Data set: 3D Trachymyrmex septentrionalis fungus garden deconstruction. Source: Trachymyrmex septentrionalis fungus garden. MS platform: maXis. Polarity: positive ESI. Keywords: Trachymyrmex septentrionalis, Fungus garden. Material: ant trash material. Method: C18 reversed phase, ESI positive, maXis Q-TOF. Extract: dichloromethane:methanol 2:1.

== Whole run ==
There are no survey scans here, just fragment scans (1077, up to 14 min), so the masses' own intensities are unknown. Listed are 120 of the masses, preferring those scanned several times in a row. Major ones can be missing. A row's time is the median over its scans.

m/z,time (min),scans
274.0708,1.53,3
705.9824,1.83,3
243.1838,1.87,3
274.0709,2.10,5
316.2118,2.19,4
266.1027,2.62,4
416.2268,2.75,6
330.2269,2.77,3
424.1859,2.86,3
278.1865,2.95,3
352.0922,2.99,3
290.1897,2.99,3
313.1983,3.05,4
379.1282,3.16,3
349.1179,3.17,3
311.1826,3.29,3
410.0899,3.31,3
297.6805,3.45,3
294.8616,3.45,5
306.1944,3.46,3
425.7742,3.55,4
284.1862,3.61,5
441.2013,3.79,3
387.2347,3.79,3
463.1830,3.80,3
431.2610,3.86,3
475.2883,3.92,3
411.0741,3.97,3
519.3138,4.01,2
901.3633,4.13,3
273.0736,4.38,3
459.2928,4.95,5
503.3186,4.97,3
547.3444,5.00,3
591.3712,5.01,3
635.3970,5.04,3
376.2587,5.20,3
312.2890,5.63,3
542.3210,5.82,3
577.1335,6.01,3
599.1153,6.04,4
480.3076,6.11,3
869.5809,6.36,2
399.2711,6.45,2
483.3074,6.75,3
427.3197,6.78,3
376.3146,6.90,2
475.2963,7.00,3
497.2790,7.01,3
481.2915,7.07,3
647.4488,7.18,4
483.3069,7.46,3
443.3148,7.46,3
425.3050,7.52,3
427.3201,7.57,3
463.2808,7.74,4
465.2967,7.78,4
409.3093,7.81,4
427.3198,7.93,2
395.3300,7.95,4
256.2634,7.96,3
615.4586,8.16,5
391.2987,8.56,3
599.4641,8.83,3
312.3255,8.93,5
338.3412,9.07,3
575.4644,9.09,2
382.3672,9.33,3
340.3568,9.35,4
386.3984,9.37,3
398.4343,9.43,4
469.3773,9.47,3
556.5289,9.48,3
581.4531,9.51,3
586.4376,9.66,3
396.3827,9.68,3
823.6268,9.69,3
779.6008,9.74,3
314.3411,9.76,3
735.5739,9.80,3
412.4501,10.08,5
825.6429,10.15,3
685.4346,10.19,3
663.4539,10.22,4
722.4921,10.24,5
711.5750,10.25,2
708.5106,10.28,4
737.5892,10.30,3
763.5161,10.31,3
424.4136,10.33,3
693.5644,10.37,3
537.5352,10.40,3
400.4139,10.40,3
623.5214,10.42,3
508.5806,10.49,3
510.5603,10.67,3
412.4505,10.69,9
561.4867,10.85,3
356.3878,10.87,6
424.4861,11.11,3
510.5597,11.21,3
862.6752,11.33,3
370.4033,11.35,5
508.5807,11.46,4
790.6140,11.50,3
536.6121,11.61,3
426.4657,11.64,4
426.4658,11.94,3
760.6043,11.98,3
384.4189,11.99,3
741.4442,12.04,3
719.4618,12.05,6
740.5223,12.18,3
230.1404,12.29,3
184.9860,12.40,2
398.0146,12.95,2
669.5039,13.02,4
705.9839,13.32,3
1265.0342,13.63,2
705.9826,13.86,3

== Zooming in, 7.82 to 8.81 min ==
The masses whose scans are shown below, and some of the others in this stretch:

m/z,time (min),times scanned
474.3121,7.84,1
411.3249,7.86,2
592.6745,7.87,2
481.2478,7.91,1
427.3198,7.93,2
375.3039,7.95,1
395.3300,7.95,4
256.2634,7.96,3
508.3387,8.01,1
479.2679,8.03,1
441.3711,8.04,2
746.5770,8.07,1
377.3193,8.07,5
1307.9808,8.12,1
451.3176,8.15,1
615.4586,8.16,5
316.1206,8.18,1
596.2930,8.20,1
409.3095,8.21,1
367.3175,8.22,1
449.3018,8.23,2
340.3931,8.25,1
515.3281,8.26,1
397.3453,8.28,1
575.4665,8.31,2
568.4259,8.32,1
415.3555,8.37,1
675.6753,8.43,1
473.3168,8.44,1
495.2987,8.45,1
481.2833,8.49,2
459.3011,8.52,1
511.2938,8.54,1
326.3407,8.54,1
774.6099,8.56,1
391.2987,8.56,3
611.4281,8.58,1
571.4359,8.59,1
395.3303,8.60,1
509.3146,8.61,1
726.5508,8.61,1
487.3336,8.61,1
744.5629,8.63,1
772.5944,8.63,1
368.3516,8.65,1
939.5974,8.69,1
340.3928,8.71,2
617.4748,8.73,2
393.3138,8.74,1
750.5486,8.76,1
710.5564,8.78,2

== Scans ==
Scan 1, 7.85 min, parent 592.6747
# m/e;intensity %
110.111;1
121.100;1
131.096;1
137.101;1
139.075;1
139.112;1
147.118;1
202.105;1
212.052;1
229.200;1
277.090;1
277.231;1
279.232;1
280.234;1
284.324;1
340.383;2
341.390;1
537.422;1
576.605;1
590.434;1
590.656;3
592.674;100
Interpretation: Ion formula probably C41H86N+. A better scan would help confirm this.

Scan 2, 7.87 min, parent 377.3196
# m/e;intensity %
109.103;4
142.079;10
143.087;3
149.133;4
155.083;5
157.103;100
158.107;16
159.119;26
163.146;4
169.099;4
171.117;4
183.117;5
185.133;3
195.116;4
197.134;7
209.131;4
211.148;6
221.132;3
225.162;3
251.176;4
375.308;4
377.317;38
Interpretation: Ion formula probably C28H41+. (p = 0.75).
Annotated peaks: m/z 211.148 C16H19+; m/z 197.134 C15H17+; m/z 183.117 C14H15+; m/z 171.117 C13H15+; m/z 159.119 C12H15+; m/z 157.103 C12H13+

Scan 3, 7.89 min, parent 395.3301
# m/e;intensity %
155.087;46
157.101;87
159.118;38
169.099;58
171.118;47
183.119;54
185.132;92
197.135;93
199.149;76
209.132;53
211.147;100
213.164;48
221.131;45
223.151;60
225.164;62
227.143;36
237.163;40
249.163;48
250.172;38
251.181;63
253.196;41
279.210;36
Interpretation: Composition C28H43O+; not identified further. (p = 1.00). Likely class: Steroids and steroid derivatives.
Annotated peaks: m/z 279.210 C21H27+; m/z 253.196 C19H25+; m/z 251.181 C19H23+; m/z 250.172 C19H22+•; m/z 237.163 C18H21+; m/z 227.143 C16H19O+; m/z 225.164 C17H21+; m/z 223.151 C17H19+; m/z 213.164 C16H21+; m/z 209.132 C16H17+; m/z 199.149 C15H19+; m/z 185.132 C14H17+; m/z 183.119 C14H15+; m/z 171.118 C13H15+; m/z 159.118 C12H15+; m/z 155.087 C12H11+
Ranked candidates: Cerevisterol, CC(C)C(C)C=CC(C)C1CCC2C3=CC(O)C4(O)CC(O)CCC4(C)C3CCC21C as [M+H-2H2O]+ (0.21); ergosta-5,7,22,24(28)-tetraen-3beta-ol, C=C(C=CC(C)C1CCC2C3=CC=C4CC(O)CCC4(C)C3CCC21C)C(C)C as [M+H]+ (0.14); 2beta,3beta,12alpha-trihydroxyergosta-7,22-diene, CC(C)C(C)C=CC(C)C1CCC2C3=CCC4CC(O)C(O)CC4(C)C3CC(O)C21C as [M+H-2H2O]+ (0.06); other (0.59)

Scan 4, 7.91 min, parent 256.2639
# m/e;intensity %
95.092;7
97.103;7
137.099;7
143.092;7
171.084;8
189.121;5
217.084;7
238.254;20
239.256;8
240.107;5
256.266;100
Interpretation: Composition C16H34NO+; not identified further.

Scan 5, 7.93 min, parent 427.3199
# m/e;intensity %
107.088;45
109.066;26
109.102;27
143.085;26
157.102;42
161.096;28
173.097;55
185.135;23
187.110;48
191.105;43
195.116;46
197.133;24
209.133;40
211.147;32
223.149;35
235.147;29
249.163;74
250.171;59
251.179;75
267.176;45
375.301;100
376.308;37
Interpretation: Ion formula probably C28H43O3+.

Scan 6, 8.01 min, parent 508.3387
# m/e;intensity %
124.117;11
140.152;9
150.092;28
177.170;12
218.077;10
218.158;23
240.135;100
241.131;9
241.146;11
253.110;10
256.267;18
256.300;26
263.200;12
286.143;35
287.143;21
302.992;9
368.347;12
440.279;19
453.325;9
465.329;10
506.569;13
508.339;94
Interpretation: Tentatively Melearoride A, CCCCCC1CCC(C)CCCCC(=O)N(C)C(Cc2ccc(OCC=C(C)C)cc2)C(=O)O1 (C30H47NO4, [M+Na]+). Another ion of the same compound would help confirm this. (p = 0.63).
Annotated peaks: m/z 508.339 precursor; m/z 440.279 C25H39NNaO4+; m/z 368.347 C27H44+•; m/z 263.200 C15H28NaO2+; m/z 256.300 C17H38N+; m/z 241.146 C13H21O4+; m/z 150.092 C9H12NO+

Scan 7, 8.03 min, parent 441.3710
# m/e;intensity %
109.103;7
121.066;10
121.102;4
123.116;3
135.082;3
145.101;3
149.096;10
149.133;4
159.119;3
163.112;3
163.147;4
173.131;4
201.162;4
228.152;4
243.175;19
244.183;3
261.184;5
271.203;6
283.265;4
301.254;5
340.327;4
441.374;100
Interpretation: Ion formula probably C30H49O2+. (p = 0.58).
Annotated peaks: m/z 441.374 precursor; m/z 301.254 C21H33O+; m/z 283.265 C18H35O2+; m/z 244.183 C17H24O+•; m/z 243.175 C17H23O+; m/z 228.152 C16H20O+•; m/z 163.112 C11H15O+; m/z 149.133 C11H17+; m/z 149.096 C10H13O+; m/z 121.102 C9H13+; m/z 121.066 C8H9O+

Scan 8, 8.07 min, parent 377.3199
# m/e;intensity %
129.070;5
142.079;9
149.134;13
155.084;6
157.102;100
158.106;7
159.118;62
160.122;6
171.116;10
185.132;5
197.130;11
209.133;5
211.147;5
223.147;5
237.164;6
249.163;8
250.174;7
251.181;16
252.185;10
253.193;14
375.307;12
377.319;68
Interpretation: Candidate ion formulas, none certain: C28H41+ 0.77. Assuming C28H41+: fragment formulas: 251.181 C19H23+, 237.164 C18H21+, 209.133 C16H17+, 159.118 C12H15+, 157.102 C12H13+, 129.070 C10H9+.

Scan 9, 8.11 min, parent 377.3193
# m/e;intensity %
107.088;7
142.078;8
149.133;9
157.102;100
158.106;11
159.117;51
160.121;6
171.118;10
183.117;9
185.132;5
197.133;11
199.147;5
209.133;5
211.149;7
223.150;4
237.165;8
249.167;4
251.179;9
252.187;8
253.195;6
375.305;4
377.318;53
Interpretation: Candidate ion formulas, none certain: C28H41+ 0.69. Assuming C28H41+: assigned ions: 253.195 C19H25+, 251.179 C19H23+, 237.165 C18H21+, 223.150 C17H19+, 211.149 C16H19+, 209.133 C16H17+, 197.133 C15H17+, 183.117 C14H15+, 171.118 C13H15+, 159.117 C12H15+, 157.102 C12H13+, 149.133 C11H17+.

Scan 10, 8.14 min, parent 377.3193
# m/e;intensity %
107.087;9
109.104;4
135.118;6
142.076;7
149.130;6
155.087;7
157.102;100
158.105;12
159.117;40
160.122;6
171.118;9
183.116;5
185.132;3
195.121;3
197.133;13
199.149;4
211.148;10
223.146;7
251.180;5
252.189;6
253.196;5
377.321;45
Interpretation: Ion formula probably C28H41+. (p = 0.75).
Annotated peaks: m/z 377.321 precursor; m/z 253.196 C19H25+; m/z 251.180 C19H23+; m/z 211.148 C16H19+; m/z 199.149 C15H19+; m/z 197.133 C15H17+; m/z 171.118 C13H15+; m/z 159.117 C12H15+; m/z 157.102 C12H13+; m/z 135.118 C10H15+; m/z 107.087 C8H11+

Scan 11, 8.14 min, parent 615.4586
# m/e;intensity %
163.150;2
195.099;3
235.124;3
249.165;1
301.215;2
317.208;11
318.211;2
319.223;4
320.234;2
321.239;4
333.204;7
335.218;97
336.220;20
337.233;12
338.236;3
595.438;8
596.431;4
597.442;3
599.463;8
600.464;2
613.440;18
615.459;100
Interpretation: Ion formula probably C36H64NaO6+. A better scan would help confirm this.

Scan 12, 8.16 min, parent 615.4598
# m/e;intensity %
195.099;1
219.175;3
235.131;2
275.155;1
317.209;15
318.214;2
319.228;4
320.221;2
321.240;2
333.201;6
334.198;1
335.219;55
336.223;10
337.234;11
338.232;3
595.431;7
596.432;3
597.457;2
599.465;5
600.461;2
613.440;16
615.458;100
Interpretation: Ion formula probably C36H64NaO6+. A better scan would help confirm this. (p = 0.82).
Annotated peaks: m/z 615.458 precursor; m/z 335.219 C18H32NaO4+; m/z 319.228 C20H31O3+; m/z 317.209 C18H30NaO3+; m/z 219.175 C15H23O+

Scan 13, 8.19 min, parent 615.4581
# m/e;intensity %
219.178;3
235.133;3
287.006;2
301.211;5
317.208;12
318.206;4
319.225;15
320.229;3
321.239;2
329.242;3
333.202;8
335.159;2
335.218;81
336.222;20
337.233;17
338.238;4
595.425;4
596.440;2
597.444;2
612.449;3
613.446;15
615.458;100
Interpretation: Ion formula probably C36H64NaO6+. A better scan would help confirm this.

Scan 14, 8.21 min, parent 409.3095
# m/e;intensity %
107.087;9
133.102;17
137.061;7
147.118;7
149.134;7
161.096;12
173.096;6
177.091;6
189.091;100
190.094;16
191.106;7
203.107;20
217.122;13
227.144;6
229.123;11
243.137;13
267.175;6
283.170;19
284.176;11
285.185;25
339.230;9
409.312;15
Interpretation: C28H41O2+; most likely C28H40O2 as [M+H]+. No structure assigned. (p = 0.76).
Annotated peaks: m/z 409.312 precursor; m/z 285.185 C19H25O2+; m/z 284.176 C19H24O2+•; m/z 283.170 C19H23O2+; m/z 267.175 C19H23O+; m/z 243.137 C16H19O2+; m/z 229.123 C15H17O2+; m/z 227.144 C16H19O+; m/z 203.107 C13H15O2+; m/z 189.091 C12H13O2+; m/z 177.091 C11H13O2+; m/z 173.096 C12H13O+; m/z 161.096 C11H13O+; m/z 149.134 C11H17+; m/z 147.118 C11H15+; m/z 137.061 C8H9O2+; m/z 133.102 C10H13+
Ranked candidates for C28H40O2 [M+H]+: CC(C)C(C)C=CC(C)C1CCC2C3=C(CCC21C)C1(C)CCC(=O)CC1=CC3=O (in silico) (0.08); ganodesterone, CC(C)C(C)C=CC(C)C1CCC2C3=CC(=O)C4=CC(=O)CCC4(C)C3CCC21C (0.06); other (0.86)

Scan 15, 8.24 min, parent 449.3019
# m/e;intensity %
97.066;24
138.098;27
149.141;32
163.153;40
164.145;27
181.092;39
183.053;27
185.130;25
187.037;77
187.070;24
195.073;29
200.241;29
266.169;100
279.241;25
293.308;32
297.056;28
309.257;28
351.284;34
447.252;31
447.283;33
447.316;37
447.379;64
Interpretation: Small ions: 164.145 C11H18N+, 149.141 C5H17N4O+.

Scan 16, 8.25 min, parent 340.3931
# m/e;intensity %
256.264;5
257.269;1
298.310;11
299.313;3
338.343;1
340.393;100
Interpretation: Ion formula probably C23H50N+. May be an in-source fragment.

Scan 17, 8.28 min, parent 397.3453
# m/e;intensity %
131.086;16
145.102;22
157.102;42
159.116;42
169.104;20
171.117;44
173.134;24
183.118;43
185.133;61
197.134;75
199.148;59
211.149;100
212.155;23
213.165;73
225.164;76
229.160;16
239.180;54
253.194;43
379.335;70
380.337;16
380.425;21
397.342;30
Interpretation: Composition C28H45O+; not identified further. (p = 1.00).
Annotated peaks: m/z 379.335 C28H43+; m/z 253.194 C19H25+; m/z 239.180 C18H23+; m/z 229.160 C16H21O+; m/z 225.164 C17H21+; m/z 213.165 C16H21+; m/z 211.149 C16H19+; m/z 199.148 C15H19+; m/z 197.134 C15H17+; m/z 185.133 C14H17+; m/z 183.118 C14H15+; m/z 173.134 C13H17+; m/z 171.117 C13H15+; m/z 157.102 C12H13+; m/z 145.102 C11H13+; m/z 131.086 C10H11+

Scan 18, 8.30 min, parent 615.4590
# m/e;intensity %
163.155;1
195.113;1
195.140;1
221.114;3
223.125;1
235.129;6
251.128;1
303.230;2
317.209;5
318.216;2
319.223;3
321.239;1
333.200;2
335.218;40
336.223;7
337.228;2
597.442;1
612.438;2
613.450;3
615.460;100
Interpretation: Ion formula probably C36H64NaO6+. A better scan would help confirm this.

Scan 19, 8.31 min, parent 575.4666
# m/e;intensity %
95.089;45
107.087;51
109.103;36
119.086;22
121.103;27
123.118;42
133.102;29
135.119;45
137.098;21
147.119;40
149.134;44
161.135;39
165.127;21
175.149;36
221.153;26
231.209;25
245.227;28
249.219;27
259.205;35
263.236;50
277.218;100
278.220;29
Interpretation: Ion formula probably C36H63O5+. A better scan would help confirm this.

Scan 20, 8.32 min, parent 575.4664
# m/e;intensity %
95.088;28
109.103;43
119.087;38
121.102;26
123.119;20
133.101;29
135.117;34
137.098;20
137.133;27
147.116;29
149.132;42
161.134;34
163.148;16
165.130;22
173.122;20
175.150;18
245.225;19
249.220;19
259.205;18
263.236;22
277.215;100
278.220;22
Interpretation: Ion formula probably C36H63O5+. A better scan would help confirm this. (p = 0.79).
Annotated peaks: m/z 175.150 C13H19+; m/z 163.148 C12H19+; m/z 161.134 C12H17+; m/z 149.132 C11H17+; m/z 147.116 C11H15+; m/z 137.133 C10H17+; m/z 137.098 C9H13O+; m/z 135.117 C10H15+; m/z 133.101 C10H13+; m/z 121.102 C9H13+; m/z 119.087 C9H11+; m/z 109.103 C8H13+

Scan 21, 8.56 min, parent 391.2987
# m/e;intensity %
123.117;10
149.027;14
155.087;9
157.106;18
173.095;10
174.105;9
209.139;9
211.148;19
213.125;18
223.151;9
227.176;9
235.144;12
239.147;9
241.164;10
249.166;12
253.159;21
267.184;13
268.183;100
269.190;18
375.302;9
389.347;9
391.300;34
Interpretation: Ion formula probably C28H39O+. (p = 0.60).
Annotated peaks: m/z 391.300 precursor; m/z 269.190 C19H25O+; m/z 268.183 C19H24O+•; m/z 253.159 C18H21O+; m/z 249.166 C19H21+; m/z 223.151 C17H19+; m/z 155.087 C12H11+; m/z 123.117 C9H15+

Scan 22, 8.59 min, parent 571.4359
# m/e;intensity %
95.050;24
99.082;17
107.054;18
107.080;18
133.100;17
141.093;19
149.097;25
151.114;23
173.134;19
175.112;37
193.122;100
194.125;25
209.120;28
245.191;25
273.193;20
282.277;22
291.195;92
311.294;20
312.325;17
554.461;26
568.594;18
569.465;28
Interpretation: Ion formula probably C36H59O5+.

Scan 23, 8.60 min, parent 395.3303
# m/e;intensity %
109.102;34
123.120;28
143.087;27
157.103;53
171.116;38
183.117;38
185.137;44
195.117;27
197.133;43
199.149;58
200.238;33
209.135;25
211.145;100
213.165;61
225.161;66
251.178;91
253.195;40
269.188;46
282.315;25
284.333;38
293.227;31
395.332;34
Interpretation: Ion formula probably C28H43O+. Much of the strong signal is not assigned to this ion.

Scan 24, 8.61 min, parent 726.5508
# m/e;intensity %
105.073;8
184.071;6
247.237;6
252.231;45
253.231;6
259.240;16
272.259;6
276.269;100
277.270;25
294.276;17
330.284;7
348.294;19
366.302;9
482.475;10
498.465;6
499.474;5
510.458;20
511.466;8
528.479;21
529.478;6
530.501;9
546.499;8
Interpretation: Ion formula probably C41H76NO9+. Another ion of the same compound would help confirm this.

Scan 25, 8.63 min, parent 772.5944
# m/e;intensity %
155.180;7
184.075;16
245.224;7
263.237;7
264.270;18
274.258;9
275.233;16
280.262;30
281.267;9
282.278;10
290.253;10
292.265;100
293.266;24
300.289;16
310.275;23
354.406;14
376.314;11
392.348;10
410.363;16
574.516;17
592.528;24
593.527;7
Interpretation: Probably HexCer 37:2;O4, C43H81NO10, as [M+H]+. (p = 0.80).
Annotated peaks: m/z 592.528 C41H68O2+•; m/z 410.363 C25H48NO3+; m/z 376.314 C28H40+•; m/z 310.275 C19H36NO2+; m/z 300.289 C18H38NO2+; m/z 292.265 C19H34NO+; m/z 264.270 C18H34N+; m/z 263.237 C18H31O+; m/z 155.180 C11H23+

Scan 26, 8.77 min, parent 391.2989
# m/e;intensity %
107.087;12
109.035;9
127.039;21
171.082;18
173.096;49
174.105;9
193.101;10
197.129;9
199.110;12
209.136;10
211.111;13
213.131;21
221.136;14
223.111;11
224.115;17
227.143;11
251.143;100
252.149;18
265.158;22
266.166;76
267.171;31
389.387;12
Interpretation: Ion formula probably C28H39O+. (p = 0.82).
Annotated peaks: m/z 266.166 C19H22O+•; m/z 251.143 C18H19O+; m/z 227.143 C16H19O+; m/z 223.111 C16H15O+; m/z 193.101 C15H13+; m/z 173.096 C12H13O+; m/z 171.082 C12H11O+

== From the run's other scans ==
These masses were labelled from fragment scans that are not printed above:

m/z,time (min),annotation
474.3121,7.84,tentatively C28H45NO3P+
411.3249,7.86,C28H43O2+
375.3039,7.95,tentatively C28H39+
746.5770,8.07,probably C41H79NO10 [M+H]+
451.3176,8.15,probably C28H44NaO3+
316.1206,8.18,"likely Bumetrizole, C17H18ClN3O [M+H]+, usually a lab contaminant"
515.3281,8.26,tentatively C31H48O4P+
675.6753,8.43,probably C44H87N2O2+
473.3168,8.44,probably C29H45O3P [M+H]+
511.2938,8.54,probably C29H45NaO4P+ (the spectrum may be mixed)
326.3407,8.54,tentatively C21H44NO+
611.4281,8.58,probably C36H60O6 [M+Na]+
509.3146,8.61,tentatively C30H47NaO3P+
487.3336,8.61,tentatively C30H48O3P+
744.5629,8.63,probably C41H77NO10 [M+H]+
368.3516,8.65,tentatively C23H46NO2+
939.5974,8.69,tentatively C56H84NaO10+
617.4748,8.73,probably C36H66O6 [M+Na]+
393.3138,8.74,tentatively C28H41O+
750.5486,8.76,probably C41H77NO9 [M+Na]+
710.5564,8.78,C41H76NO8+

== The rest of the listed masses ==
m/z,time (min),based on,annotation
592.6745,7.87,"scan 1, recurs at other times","tentatively C41H86N+ (perhaps background, or a peak's tail)"
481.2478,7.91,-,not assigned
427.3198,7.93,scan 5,tentatively C28H43O3+
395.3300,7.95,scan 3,C28H43O+
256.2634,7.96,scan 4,probably C16H34NO+
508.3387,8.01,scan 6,"tentatively Melearoride A, C30H47NO4 [M+Na]+"
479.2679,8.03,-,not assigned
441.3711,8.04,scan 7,tentatively C30H49O2+
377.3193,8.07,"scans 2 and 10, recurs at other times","tentatively C28H41+ (perhaps background, or a peak's tail)"
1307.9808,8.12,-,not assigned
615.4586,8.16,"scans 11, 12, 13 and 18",tentatively C36H64NaO6+
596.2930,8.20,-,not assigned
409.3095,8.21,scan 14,probably C28H40O2 [M+H]+
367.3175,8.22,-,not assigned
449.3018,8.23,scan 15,not assigned
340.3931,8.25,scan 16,tentatively C23H50N+
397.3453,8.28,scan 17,C28H45O+
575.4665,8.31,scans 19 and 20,tentatively C36H63O5+
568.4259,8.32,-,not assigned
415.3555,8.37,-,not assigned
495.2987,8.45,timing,probably [M+Na]+ of the molecule that gives 473.3168 (C29H45O3P)
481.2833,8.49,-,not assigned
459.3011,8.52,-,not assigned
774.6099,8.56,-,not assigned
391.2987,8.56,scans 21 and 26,tentatively C28H39O+
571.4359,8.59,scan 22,tentatively C36H59O5+
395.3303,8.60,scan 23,tentatively C28H43O+ (the spectrum may be mixed)
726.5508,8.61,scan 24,tentatively C41H76NO9+
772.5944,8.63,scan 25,"likely HexCer 37:2;O4, C43H81NO10 [M+H]+"
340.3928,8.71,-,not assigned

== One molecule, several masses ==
- At 8.44 min, 2 masses probably come from one molecule, C29H45O3P: 473.3168 [M+H]+ and 495.2987 [M+Na]+.